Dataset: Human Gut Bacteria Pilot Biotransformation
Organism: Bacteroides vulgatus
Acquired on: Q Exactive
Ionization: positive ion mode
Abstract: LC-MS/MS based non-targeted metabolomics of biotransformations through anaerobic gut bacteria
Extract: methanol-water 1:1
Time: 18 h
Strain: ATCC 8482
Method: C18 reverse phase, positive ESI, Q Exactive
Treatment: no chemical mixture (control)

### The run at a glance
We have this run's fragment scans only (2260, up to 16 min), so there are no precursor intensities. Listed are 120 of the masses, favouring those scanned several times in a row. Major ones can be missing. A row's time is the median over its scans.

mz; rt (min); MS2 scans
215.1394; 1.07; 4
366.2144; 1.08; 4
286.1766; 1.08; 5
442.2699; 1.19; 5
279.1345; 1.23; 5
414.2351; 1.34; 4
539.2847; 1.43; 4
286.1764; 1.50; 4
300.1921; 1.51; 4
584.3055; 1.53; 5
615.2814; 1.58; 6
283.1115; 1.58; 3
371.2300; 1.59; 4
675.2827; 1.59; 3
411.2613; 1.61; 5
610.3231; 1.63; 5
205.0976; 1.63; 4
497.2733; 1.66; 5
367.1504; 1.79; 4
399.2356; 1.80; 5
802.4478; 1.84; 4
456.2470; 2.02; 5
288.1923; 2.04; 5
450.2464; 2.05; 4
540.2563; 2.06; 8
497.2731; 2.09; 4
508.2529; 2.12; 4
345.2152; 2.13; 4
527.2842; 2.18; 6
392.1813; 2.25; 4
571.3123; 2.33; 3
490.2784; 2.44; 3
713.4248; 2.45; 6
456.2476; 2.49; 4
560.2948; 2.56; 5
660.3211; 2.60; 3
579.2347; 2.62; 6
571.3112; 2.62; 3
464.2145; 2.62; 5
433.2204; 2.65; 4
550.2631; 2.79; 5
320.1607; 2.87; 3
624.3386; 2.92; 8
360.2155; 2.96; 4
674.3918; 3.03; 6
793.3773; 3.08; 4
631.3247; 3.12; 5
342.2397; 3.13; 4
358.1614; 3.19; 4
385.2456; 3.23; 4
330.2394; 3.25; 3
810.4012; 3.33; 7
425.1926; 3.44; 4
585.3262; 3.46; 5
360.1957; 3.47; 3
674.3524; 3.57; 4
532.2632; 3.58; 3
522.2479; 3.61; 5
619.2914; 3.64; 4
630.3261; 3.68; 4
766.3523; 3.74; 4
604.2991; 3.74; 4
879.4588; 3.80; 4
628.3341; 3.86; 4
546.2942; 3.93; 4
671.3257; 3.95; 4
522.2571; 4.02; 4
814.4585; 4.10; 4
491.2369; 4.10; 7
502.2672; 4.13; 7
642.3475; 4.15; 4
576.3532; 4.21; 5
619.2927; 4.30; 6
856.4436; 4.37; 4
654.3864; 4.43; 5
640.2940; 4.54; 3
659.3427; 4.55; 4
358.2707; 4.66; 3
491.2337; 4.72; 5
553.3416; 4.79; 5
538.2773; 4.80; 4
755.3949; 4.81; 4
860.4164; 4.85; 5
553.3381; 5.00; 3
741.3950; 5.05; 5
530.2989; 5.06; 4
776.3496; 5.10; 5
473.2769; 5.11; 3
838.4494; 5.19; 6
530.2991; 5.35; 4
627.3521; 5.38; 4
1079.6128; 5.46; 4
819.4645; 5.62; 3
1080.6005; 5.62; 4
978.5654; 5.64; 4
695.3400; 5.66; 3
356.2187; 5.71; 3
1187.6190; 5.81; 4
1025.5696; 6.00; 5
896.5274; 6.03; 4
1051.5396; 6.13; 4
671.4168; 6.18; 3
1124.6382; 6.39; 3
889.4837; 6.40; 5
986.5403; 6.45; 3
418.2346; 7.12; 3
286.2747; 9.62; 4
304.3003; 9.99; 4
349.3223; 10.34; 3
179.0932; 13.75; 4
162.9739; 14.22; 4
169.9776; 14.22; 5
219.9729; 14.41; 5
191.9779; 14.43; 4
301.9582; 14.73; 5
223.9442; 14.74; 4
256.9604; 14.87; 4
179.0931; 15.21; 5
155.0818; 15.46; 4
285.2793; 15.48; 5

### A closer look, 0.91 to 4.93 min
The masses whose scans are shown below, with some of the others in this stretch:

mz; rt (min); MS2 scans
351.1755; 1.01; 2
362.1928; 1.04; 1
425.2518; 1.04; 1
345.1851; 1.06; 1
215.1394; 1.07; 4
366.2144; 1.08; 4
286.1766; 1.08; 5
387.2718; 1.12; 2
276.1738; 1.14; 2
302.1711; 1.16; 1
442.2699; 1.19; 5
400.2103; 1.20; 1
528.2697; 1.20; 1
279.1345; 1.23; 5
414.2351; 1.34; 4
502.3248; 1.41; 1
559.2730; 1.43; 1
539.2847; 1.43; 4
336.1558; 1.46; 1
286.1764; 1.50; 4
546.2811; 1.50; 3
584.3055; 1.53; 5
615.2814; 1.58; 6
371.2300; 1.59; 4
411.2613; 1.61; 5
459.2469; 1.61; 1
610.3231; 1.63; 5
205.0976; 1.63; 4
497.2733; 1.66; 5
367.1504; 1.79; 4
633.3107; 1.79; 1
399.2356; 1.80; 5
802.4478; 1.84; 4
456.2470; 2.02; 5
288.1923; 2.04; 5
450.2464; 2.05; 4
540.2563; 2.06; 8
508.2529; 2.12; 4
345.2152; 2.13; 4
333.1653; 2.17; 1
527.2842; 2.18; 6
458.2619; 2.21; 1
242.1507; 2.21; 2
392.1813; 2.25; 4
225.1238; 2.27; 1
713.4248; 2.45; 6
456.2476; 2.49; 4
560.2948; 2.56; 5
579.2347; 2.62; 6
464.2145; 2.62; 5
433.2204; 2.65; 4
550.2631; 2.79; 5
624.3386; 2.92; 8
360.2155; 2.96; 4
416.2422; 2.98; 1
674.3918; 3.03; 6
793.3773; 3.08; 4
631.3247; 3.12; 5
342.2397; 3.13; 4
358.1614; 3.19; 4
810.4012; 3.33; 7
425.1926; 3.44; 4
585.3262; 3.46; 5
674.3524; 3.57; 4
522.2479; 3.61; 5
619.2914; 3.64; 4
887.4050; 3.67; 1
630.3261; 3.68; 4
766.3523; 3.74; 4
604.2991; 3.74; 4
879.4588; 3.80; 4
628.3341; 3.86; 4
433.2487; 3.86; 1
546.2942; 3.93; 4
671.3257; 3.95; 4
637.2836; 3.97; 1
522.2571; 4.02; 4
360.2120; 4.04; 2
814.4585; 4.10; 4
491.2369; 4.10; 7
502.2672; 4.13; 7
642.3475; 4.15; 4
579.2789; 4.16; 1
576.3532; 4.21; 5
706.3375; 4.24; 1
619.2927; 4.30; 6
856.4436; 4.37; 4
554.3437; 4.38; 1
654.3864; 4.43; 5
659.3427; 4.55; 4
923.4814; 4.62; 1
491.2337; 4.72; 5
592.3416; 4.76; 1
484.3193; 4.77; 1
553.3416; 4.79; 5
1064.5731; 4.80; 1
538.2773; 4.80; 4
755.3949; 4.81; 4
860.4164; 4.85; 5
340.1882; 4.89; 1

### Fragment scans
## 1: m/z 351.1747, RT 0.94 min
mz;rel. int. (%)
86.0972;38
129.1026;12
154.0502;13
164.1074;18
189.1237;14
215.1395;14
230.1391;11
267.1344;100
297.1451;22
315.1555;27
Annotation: Fragments with one fitting formula: 164.1074 C10H14NO+, 154.0502 C7H8NO3+, 129.1026 C6H13N2O+, 86.0972 C5H12N+. No confident formula. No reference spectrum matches.

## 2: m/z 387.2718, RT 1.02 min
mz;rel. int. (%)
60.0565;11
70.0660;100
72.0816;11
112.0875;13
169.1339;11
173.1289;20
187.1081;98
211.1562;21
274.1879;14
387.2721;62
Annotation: C17H35N6O4+; most likely C17H34N6O4 as [M+H]+. No structure assigned.
Peak formulas, by exact mass:
- 387.2721 precursor
- 274.1879 C11H24N5O3+
- 211.1562 C10H19N4O+
- 187.1081 C8H15N2O3+
- 173.1289 C8H17N2O2+
- 169.1339 C9H17N2O+
- 112.0875 C5H10N3+
- 72.0816 C4H10N+
- 70.0660 C4H8N+

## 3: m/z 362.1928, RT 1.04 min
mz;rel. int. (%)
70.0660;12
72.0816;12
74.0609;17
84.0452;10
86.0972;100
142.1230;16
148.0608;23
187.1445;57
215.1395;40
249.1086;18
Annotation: C15H28N3O7+; most likely C15H27N3O7 as [M+H]+. No structure assigned.
Possible structures for C15H27N3O7 [M+H]+ (probability):
- 0.12 Leu-Thr-Glu, CC(C)CC(N)C(=O)NC(C(=O)NC(CCC(=O)O)C(=O)O)C(C)O
- 0.09 Ile-Thr-Glu, CCC(C)C(N)C(=O)NC(C(=O)NC(CCC(=O)O)C(=O)O)C(C)O
- 0.79 something else
Peak formulas, by exact mass:
- 249.1086 C9H17N2O6+
- 215.1395 C10H19N2O3+
- 187.1445 C9H19N2O2+
- 148.0608 C5H10NO4+
- 142.1230 C8H16NO+
- 86.0972 C5H12N+
- 84.0452 C4H6NO+
- 74.0609 C3H8NO+
- 72.0816 C4H10N+
- 70.0660 C4H8N+

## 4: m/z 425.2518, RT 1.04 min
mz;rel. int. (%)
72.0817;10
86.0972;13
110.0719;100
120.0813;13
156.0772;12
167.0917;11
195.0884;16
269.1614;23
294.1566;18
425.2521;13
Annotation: C19H33N6O5+; most likely C19H32N6O5 as [M+H]+. No structure assigned.
Possible structures for C19H32N6O5 [M+H]+ (probability):
- 0.06 CCC(C)C(NC(=O)C(Cc1cnc[nH]1)NC(=O)CNC(=O)C(N)C(C)C)C(=O)O (in silico)
- 0.04 CC(C)CC(NC(=O)C(Cc1cnc[nH]1)NC(=O)CNC(=O)C(N)C(C)C)C(=O)O (in silico)
- 0.90 something else
Peak formulas, by exact mass:
- 425.2521 precursor
- 294.1566 C13H20N5O3+
- 269.1614 C12H21N4O3+
- 195.0884 C8H11N4O2+
- 167.0917 C6H15O5+
- 156.0772 C6H10N3O2+
- 120.0813 C8H10N+
- 110.0719 C5H8N3+
- 86.0972 C5H12N+
- 72.0817 C4H10N+

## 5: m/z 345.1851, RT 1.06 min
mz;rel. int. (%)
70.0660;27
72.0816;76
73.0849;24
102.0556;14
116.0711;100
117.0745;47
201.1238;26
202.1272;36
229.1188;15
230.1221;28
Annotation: C15H26N3O6+; most likely C15H25N3O6 as [M+H]+. No structure assigned. What was isolated is the M+1 isotope of that ion.

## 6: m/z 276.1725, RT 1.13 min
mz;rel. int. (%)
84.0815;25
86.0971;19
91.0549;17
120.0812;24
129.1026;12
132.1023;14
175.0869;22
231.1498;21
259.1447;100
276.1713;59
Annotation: The ion is C15H22N3O2+.
Possible structures for C15H21N3O2 [M+H]+ (probability):
- 0.41 3-(4-aminobutyl)-6-benzylpiperazine-2,5-dione, NCCCCC1NC(=O)C(Cc2ccccc2)NC1=O
- 0.59 something else
Peak formulas, by exact mass:
- 276.1713 precursor
- 259.1447 C15H19N2O2+ (NH3 lost)
- 231.1498 C14H19N2O+ (CH3NO lost)
- 175.0869 C10H11N2O+
- 132.1023 C6H14NO2+
- 129.1026 C6H13N2O+
- 120.0812 C8H10N+
- 91.0549 C7H7+
- 86.0971 C5H12N+
- 84.0815 C5H10N+

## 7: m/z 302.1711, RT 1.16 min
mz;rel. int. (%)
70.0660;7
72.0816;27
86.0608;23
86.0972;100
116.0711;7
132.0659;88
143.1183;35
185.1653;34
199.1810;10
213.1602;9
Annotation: C13H24N3O5+; most likely C13H23N3O5 as [M+H]+. No structure assigned. Likely class: Carboxylic acids and derivatives.
Possible structures for C13H23N3O5 [M+H]+ (probability):
- 0.15 CCC(C)C(NC(=O)CN)C(=O)N1CC(O)CC1C(=O)O (in silico)
- 0.13 CC(C)CC(NC(=O)CN)C(=O)N1CC(O)CC1C(=O)O
- 0.72 something else
Peak formulas, by exact mass:
- 213.1602 C11H21N2O2+ (C2H3NO3 lost)
- 199.1810 C11H23N2O+
- 185.1653 C10H21N2O+
- 143.1183 C7H15N2O+
- 132.0659 C5H10NO3+
- 116.0711 C5H10NO2+
- 86.0972 C5H12N+
- 86.0608 C4H8NO+
- 72.0816 C4H10N+
- 70.0660 C4H8N+

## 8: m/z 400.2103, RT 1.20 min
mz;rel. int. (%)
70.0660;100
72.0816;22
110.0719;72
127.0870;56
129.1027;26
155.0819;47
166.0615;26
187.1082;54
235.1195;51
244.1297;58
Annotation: Fragments with one fitting formula: 155.0819 C7H11N2O2+, 129.1027 C6H13N2O+, 127.0870 C6H11N2O+, 110.0719 C5H8N3+, 72.0816 C4H10N+, 70.0660 C4H8N+. No confident formula. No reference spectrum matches.

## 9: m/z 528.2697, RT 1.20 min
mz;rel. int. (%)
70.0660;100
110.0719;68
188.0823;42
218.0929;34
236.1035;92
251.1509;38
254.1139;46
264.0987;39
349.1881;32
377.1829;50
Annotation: C23H38N5O9+; most likely C23H37N5O9 as [M+H]+. No structure assigned.
Possible structures for C23H37N5O9 [M+H]+ (probability):
- 0.15 CC(C)CC(NC(=O)C(Cc1cnc[nH]1)NCC(=O)C(O)C(O)C(O)CO)C(=O)N1CCCC1C(=O)O (in silico)
- 0.05 CCC(C)C(NC(=O)C(Cc1cnc[nH]1)NCC(=O)C(O)C(O)C(O)CO)C(=O)N1CCCC1C(=O)O (in silico)
- 0.80 something else
Peak formulas, by exact mass:
- 264.0987 C12H14N3O4+
- 254.1139 C11H16N3O4+
- 251.1509 C12H19N4O2+
- 236.1035 C11H14N3O3+
- 218.0929 C11H12N3O2+
- 188.0823 C10H10N3O+
- 110.0719 C5H8N3+
- 70.0660 C4H8N+

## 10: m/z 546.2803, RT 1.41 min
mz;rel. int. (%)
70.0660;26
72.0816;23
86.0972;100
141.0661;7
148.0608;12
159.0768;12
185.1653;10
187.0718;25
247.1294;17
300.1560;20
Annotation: C23H40N5O10+; most likely C23H39N5O10 as [M+H]+. No structure assigned.
Possible structures for C23H39N5O10 [M+H]+ (probability):
- 0.13 CCC(C)C(NC(=O)C(CCC(=O)O)NC(=O)CN)C(=O)NC(C(=O)NC(CCC(=O)O)C(=O)O)C(C)C (in silico)
- 0.87 something else
Peak formulas, by exact mass:
- 300.1560 C13H22N3O5+
- 247.1294 C10H19N2O5+
- 187.0718 C7H11N2O4+
- 185.1653 C10H21N2O+
- 159.0768 C6H11N2O3+
- 148.0608 C5H10NO4+
- 141.0661 C6H9N2O2+
- 86.0972 C5H12N+
- 72.0816 C4H10N+
- 70.0660 C4H8N+

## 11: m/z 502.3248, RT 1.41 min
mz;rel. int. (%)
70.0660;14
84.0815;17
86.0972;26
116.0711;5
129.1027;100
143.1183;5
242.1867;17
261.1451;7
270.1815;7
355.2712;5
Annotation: C23H44N5O7+; most likely C23H43N5O7 as [M+H]+. No structure assigned.
Peak formulas, by exact mass:
- 355.2712 C18H35N4O3+
- 270.1815 C13H24N3O3+
- 261.1451 C11H21N2O5+
- 242.1867 C12H24N3O2+
- 143.1183 C7H15N2O+
- 129.1027 C6H13N2O+
- 116.0711 C5H10NO2+
- 86.0972 C5H12N+
- 84.0815 C5H10N+
- 70.0660 C4H8N+

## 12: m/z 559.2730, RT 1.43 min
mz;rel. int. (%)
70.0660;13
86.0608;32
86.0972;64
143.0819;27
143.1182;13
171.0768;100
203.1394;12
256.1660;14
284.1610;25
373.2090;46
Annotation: C23H39N6O10+; most likely C23H38N6O10 as [M+H]+. No structure assigned. Likely class: Carboxylic acids and derivatives.
Peak formulas, by exact mass:
- 284.1610 C13H22N3O4+
- 256.1660 C12H22N3O3+
- 203.1394 C9H19N2O3+
- 171.0768 C7H11N2O3+
- 143.1182 C7H15N2O+
- 143.0819 C6H11N2O2+
- 86.0972 C5H12N+
- 86.0608 C4H8NO+
- 70.0660 C4H8N+

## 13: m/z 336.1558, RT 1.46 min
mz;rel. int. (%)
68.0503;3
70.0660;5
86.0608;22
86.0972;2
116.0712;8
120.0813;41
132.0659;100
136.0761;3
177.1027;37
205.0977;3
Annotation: C16H22N3O5+; most likely C16H21N3O5 as [M+H]+. No structure assigned.
Possible structures for C16H21N3O5 [M+H]+ (probability):
- 0.13 NCC(=O)NC(Cc1ccccc1)C(=O)N1CC(O)CC1C(=O)O (in silico)
- 0.08 NC(Cc1ccccc1)C(=O)NCC(=O)N1CC(O)CC1C(=O)O (in silico)
- 0.79 something else
Peak formulas, by exact mass:
- 177.1027 C10H13N2O+
- 132.0659 C5H10NO3+
- 120.0813 C8H10N+
- 116.0712 C5H10NO2+
- 86.0608 C4H8NO+
- 70.0660 C4H8N+

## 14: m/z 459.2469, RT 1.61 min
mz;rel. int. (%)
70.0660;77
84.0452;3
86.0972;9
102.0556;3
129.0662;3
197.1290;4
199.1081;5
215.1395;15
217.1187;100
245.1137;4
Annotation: The ion is C20H35N4O8+.
Peak formulas, by exact mass:
- 217.1187 C9H17N2O4+
- 215.1395 C10H19N2O3+
- 199.1081 C9H15N2O3+
- 197.1290 C10H17N2O2+
- 86.0972 C5H12N+
- 70.0660 C4H8N+

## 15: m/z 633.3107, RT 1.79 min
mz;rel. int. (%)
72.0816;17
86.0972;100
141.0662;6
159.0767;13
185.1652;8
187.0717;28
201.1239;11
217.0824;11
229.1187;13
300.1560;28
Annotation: C26H45N6O12+; most likely C26H44N6O12 as [M+H]+. No structure assigned.
Possible structures for C26H44N6O12 [M+H]+ (probability):
- 0.15 CCC(C)C(NC(=O)C(CCC(=O)O)NC(=O)CN)C(=O)NC(C(=O)NC(CCC(=O)O)C(=O)NC(CO)C(=O)O)C(C)C (in silico)
- 0.85 something else
Peak formulas, by exact mass:
- 300.1560 C13H22N3O5+
- 229.1187 C10H17N2O4+
- 217.0824 C8H13N2O5+
- 201.1239 C9H17N2O3+
- 187.0717 C7H11N2O4+
- 185.1652 C10H21N2O+
- 159.0767 C6H11N2O3+
- 141.0662 C6H9N2O2+
- 86.0972 C5H12N+
- 72.0816 C4H10N+

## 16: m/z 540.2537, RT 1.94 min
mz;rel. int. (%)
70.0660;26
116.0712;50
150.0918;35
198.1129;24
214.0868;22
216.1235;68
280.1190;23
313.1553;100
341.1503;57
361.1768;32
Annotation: C25H38N3O10+; most likely C25H37N3O10 as [M+H]+. No structure assigned.
Possible structures for C25H37N3O10 [M+H]+ (probability):
- 0.11 CC(C)C(NCC(=O)C(O)C(O)C(O)CO)C(=O)NC(Cc1ccc(O)cc1)C(=O)N1CCCC1C(=O)O (in silico)
- 0.06 CC(C)C(NC(=O)C(Cc1ccc(O)cc1)NCC(=O)C(O)C(O)C(O)CO)C(=O)N1CCCC1C(=O)O (in silico)
- 0.83 something else
Peak formulas, by exact mass:
- 361.1768 C19H25N2O5+
- 313.1553 C18H21N2O3+
- 280.1190 C14H18NO5+
- 216.1235 C10H18NO4+
- 214.0868 C13H12NO2+
- 198.1129 C10H16NO3+
- 150.0918 C9H12NO+
- 116.0712 C5H10NO2+
- 70.0660 C4H8N+

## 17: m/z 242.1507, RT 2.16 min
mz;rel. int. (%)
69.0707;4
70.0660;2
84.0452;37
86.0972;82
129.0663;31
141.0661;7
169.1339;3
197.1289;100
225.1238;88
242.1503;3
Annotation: The ion is C11H20N3O3+.
Peak formulas, by exact mass:
- 242.1503 precursor
- 225.1238 C11H17N2O3+ (NH3 lost)
- 197.1289 C10H17N2O2+ (CH3NO lost)
- 141.0661 C6H9N2O2+
- 129.0663 C5H9N2O2+
- 86.0972 C5H12N+
- 84.0452 C4H6NO+

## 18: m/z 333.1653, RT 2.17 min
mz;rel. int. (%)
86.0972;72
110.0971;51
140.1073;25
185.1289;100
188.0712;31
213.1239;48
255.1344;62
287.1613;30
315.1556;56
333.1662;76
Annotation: Losses from the precursor: H2O to 315.1556. Formula candidates: C14H25N2O7+, score 0.83. If right, neutral C14H24N2O7, [M+H]+. Assuming C14H25N2O7+: assigned product ions: 315.1556 C14H23N2O6+, 287.1613 C13H23N2O5+, 255.1344 C12H19N2O4+, 213.1239 C10H17N2O3+, 188.0712 C11H10NO2+, 185.1289 C9H17N2O2+, 140.1073 C8H14NO+, 110.0971 C7H12N+, 86.0972 C5H12N+. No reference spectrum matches.

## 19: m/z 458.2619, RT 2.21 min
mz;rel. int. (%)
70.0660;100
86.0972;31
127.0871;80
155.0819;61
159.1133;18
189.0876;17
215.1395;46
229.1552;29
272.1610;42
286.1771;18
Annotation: The ion is C20H36N5O7+. Another ion of the same compound would help confirm this.
Peak formulas, by exact mass:
- 286.1771 C13H24N3O4+
- 272.1610 C12H22N3O4+
- 229.1552 C11H21N2O3+
- 215.1395 C10H19N2O3+
- 189.0876 C7H13N2O4+
- 159.1133 C7H15N2O2+
- 155.0819 C7H11N2O2+
- 127.0871 C6H11N2O+
- 86.0972 C5H12N+
- 70.0660 C4H8N+

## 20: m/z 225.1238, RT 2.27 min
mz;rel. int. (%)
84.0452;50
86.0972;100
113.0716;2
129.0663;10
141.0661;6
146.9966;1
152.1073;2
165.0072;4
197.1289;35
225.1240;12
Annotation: The ion is C11H17N2O3+. Likely class: Carboxylic acids and derivatives.
Peak formulas, by exact mass:
- 225.1240 precursor
- 197.1289 C10H17N2O2+ (CO lost)
- 141.0661 C6H9N2O2+ (C5H8O lost)
- 129.0663 C5H9N2O2+ (C6H8O lost)
- 86.0972 C5H12N+
- 84.0452 C4H6NO+

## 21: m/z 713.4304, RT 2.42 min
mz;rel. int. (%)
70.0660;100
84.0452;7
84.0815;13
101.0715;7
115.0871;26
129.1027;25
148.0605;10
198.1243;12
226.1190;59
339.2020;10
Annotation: Fragments with one fitting formula: 129.1027 C6H13N2O+, 115.0871 C5H11N2O+, 101.0715 C4H9N2O+, 84.0815 C5H10N+, 84.0452 C4H6NO+, 70.0660 C4H8N+. No confident formula. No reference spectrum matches.

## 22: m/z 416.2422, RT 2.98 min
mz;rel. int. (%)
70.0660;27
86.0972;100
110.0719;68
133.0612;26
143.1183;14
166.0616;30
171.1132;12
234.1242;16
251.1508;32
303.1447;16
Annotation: Fragments with one fitting formula: 171.1132 C8H15N2O2+, 143.1183 C7H15N2O+, 110.0719 C5H8N3+, 86.0972 C5H12N+, 70.0660 C4H8N+. No confident formula. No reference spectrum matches.

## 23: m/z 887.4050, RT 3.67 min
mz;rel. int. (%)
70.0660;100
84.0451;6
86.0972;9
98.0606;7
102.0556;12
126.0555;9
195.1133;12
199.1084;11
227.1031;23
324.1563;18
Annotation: Fragments with one fitting formula: 126.0555 C6H8NO2+, 102.0556 C4H8NO2+, 98.0606 C5H8NO+, 86.0972 C5H12N+, 84.0451 C4H6NO+, 70.0660 C4H8N+. No confident formula. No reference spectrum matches.

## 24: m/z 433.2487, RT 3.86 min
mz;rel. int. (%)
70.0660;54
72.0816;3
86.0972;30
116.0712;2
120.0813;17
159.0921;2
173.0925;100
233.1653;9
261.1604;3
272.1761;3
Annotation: Fragments with one fitting formula: 173.0925 C7H13N2O3+, 120.0813 C8H10N+, 86.0972 C5H12N+, 70.0660 C4H8N+. Formula candidates: C27H33N2O3+, score 0.11. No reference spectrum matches.

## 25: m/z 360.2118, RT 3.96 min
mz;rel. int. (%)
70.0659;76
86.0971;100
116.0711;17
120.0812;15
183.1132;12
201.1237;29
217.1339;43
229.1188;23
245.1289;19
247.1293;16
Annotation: C16H30N3O6+; most likely C16H29N3O6 as [M+H]+. No structure assigned.
Possible structures for C16H29N3O6 [M+H]+ (probability):
- 0.13 Ile-Asp-Ile, CCC(C)C(N)C(=O)NC(CC(=O)O)C(=O)NC(C(=O)O)C(C)CC
- 0.08 Leu-Asp-Ile, CCC(C)C(NC(=O)C(CC(=O)O)NC(=O)C(N)CC(C)C)C(=O)O
- 0.06 Ile-Asp-Leu, CCC(C)C(N)C(=O)NC(CC(=O)O)C(=O)NC(CC(C)C)C(=O)O
- 0.06 Leu-Asp-Leu, CC(C)CC(N)C(=O)NC(CC(=O)O)C(=O)NC(CC(C)C)C(=O)O
- 0.67 something else
Peak formulas, by exact mass:
- 247.1293 C10H19N2O5+
- 245.1289 C14H17N2O2+
- 229.1188 C10H17N2O4+
- 217.1339 C13H17N2O+
- 201.1237 C9H17N2O3+
- 183.1132 C9H15N2O2+
- 120.0812 C8H10N+
- 116.0711 C5H10NO2+
- 86.0971 C5H12N+
- 70.0659 C4H8N+

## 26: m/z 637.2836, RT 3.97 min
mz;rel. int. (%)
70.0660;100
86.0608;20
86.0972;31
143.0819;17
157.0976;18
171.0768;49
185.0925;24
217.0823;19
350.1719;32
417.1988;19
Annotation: C28H41N6O11+; most likely C28H40N6O11 as [M+H]+. No structure assigned. This scan alone may not settle the call.
Possible structures for C28H40N6O11 [M+H]+ (probability):
- 0.12 CC(NC(=O)C(CC(=O)O)NC(=O)C(N)C(C)O)C(=O)N1CCCC1C(=O)NC(CO)C(=O)NC(Cc1ccccc1)C(=O)O (in silico)
- 0.88 something else
Peak formulas, by exact mass:
- 417.1988 C17H29N4O8+
- 350.1719 C17H24N3O5+
- 217.0823 C8H13N2O5+
- 185.0925 C8H13N2O3+
- 171.0768 C7H11N2O3+
- 157.0976 C7H13N2O2+
- 143.0819 C6H11N2O2+
- 86.0972 C5H12N+
- 86.0608 C4H8NO+
- 70.0660 C4H8N+

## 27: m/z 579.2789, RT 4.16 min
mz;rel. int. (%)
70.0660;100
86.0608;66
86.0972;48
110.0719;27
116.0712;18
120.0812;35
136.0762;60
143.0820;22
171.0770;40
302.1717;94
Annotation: Tentative composition C26H39N6O9+. Another ion of the same compound would help confirm this.
Peak formulas, by exact mass:
- 302.1717 C13H24N3O5+
- 171.0770 C7H11N2O3+
- 143.0820 C6H11N2O2+
- 136.0762 C8H10NO+
- 120.0812 C8H10N+
- 116.0712 C5H10NO2+
- 110.0719 C5H8N3+
- 86.0972 C5H12N+
- 86.0608 C4H8NO+
- 70.0660 C4H8N+

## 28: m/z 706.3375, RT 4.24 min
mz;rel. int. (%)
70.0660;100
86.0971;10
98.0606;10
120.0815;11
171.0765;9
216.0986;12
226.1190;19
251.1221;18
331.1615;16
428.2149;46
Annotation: Fragments with one fitting formula: 171.0765 C7H11N2O3+, 120.0815 C8H10N+, 98.0606 C5H8NO+, 86.0971 C5H12N+, 70.0660 C4H8N+. No confident formula. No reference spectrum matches.

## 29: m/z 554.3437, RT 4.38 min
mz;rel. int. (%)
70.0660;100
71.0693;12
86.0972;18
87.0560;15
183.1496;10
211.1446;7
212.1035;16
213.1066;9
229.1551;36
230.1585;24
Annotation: Fragments with one fitting formula: 87.0560 C3H7N2O+, 86.0972 C5H12N+, 70.0660 C4H8N+. No confident formula. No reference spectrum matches.

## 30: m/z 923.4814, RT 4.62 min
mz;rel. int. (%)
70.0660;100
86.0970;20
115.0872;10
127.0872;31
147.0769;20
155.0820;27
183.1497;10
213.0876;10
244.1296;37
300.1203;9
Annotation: Fragments with one fitting formula: 155.0820 C7H11N2O2+, 147.0769 C5H11N2O3+, 127.0872 C6H11N2O+, 115.0872 C5H11N2O+, 86.0970 C5H12N+, 70.0660 C4H8N+. No confident formula. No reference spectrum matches.

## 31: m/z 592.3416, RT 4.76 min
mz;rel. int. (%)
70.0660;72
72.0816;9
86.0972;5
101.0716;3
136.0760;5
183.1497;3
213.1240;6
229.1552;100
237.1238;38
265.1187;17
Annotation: Fragments with one fitting formula: 86.0972 C5H12N+, 72.0816 C4H10N+, 70.0660 C4H8N+. No confident formula. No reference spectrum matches.

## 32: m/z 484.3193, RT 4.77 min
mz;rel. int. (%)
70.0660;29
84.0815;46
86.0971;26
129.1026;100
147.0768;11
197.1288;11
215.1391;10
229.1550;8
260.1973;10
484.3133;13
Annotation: Fragments with one fitting formula: 147.0768 C5H11N2O3+, 129.1026 C6H13N2O+, 86.0971 C5H12N+, 84.0815 C5H10N+, 70.0660 C4H8N+. No confident formula. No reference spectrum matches.

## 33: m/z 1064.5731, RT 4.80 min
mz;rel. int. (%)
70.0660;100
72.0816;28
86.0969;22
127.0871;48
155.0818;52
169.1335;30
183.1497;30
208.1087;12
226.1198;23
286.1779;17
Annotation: Fragments with one fitting formula: 155.0818 C7H11N2O2+, 127.0871 C6H11N2O+, 86.0969 C5H12N+, 72.0816 C4H10N+, 70.0660 C4H8N+. No confident formula. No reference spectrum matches.

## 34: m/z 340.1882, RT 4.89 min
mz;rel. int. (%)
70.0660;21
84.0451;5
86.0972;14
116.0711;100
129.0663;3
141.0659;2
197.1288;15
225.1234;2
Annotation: Tentatively CCC(C)C(NC(=O)C1CCC(=O)N1)C(=O)N1CCCC1C(=O)O or a related isomer (C16H25N3O5, [M+H]+).
Peak formulas, by exact mass:
- 197.1288 C10H17N2O2+
- 116.0711 C5H10NO2+
- 86.0972 C5H12N+
- 84.0451 C4H6NO+
- 70.0660 C4H8N+

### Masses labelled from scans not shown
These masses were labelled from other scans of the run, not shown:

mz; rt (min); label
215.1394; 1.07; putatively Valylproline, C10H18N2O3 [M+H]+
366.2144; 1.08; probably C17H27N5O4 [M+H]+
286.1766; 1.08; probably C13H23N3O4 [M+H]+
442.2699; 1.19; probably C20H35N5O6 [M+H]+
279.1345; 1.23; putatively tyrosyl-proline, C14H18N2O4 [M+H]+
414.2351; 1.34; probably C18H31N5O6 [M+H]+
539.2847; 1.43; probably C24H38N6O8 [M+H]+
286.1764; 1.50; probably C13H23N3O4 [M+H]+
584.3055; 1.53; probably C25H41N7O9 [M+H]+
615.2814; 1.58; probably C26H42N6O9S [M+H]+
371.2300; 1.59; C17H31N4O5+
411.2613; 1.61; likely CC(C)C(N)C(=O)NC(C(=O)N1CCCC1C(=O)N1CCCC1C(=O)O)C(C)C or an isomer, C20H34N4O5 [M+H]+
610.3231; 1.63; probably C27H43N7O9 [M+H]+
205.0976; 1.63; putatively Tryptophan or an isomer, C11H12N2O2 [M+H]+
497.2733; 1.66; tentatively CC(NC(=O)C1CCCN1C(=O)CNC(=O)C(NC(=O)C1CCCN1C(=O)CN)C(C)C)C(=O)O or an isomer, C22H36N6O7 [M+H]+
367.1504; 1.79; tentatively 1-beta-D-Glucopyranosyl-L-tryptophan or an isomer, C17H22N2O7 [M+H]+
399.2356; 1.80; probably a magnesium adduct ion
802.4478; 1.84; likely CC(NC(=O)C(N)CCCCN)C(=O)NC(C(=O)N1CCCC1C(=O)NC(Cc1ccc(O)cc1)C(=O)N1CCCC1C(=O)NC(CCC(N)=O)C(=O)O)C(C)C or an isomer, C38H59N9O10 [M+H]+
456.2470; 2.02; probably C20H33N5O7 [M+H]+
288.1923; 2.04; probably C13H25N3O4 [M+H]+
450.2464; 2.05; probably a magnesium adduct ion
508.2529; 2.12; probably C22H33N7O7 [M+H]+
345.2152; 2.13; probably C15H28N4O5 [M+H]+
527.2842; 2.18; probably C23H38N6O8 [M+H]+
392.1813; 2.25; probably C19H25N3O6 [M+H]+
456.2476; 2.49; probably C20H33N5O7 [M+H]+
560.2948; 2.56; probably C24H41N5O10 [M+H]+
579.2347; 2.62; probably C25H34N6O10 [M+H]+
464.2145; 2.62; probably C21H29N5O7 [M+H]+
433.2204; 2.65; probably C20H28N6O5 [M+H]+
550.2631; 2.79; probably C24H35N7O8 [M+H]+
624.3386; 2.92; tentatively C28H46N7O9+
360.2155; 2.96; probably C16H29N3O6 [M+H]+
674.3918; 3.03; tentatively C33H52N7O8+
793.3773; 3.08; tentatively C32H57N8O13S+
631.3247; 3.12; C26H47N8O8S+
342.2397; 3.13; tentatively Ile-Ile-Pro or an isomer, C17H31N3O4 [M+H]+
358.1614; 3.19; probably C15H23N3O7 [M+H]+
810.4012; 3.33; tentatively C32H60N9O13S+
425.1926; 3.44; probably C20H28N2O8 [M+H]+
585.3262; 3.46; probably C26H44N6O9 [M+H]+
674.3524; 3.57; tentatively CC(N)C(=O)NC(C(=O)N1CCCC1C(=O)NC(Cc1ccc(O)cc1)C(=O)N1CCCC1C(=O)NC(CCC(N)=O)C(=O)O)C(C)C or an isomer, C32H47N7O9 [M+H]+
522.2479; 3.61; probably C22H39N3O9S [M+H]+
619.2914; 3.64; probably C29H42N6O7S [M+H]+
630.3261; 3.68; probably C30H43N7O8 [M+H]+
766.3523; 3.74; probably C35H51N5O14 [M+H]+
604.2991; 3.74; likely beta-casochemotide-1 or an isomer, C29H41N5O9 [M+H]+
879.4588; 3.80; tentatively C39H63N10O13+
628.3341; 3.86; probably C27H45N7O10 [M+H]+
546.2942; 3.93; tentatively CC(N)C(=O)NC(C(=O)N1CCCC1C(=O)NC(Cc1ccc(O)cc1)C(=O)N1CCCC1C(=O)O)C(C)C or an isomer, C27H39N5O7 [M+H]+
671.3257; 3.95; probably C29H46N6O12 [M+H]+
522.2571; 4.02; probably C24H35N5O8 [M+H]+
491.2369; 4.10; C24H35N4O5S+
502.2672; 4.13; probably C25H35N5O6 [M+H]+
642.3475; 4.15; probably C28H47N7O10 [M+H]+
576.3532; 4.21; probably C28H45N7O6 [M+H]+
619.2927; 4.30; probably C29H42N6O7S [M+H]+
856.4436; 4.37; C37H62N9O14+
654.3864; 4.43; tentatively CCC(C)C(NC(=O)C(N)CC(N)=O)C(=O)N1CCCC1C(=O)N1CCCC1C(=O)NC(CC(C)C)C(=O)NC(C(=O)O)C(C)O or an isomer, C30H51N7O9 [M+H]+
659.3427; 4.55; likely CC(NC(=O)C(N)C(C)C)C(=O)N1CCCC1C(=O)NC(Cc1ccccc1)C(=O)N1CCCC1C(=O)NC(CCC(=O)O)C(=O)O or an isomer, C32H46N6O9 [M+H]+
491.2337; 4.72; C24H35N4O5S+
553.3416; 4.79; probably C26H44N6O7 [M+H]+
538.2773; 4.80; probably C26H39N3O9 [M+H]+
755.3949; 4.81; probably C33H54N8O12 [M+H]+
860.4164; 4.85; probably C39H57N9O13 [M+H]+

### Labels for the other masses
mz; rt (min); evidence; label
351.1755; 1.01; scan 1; unknown
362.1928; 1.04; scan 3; probably C15H27N3O7 [M+H]+
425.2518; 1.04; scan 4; probably C19H32N6O5 [M+H]+
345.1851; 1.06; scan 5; perhaps an isotope peak of C15H26N3O6+
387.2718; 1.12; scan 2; probably C17H34N6O4 [M+H]+
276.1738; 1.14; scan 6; C15H22N3O2+
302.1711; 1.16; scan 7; probably C13H23N3O5 [M+H]+
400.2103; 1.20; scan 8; unknown
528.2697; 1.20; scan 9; probably C23H37N5O9 [M+H]+
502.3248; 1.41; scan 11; probably C23H43N5O7 [M+H]+
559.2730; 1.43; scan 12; probably C23H38N6O10 [M+H]+
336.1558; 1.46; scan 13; probably C16H21N3O5 [M+H]+
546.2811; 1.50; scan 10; probably C23H39N5O10 [M+H]+
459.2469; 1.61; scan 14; C20H35N4O8+
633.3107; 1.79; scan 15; probably C26H44N6O12 [M+H]+
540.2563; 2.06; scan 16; probably C25H37N3O10 [M+H]+
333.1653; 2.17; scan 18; unknown
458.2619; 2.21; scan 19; probably C20H36N5O7+
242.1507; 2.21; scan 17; C11H20N3O3+
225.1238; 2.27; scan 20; C11H17N2O3+
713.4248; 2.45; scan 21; unknown
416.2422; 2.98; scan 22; unknown
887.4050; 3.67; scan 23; unknown
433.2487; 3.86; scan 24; unknown
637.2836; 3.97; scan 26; probably C28H40N6O11 [M+H]+
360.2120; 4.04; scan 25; probably C16H29N3O6 [M+H]+
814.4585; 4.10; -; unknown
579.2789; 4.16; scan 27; tentatively C26H39N6O9+
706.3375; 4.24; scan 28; unknown
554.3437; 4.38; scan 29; unknown
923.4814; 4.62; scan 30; unknown
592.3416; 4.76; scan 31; unknown
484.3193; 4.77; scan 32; unknown
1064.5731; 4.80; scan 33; unknown
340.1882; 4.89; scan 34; tentatively CCC(C)C(NC(=O)C1CCC(=O)N1)C(=O)N1CCCC1C(=O)O or an isomer, C16H25N3O5 [M+H]+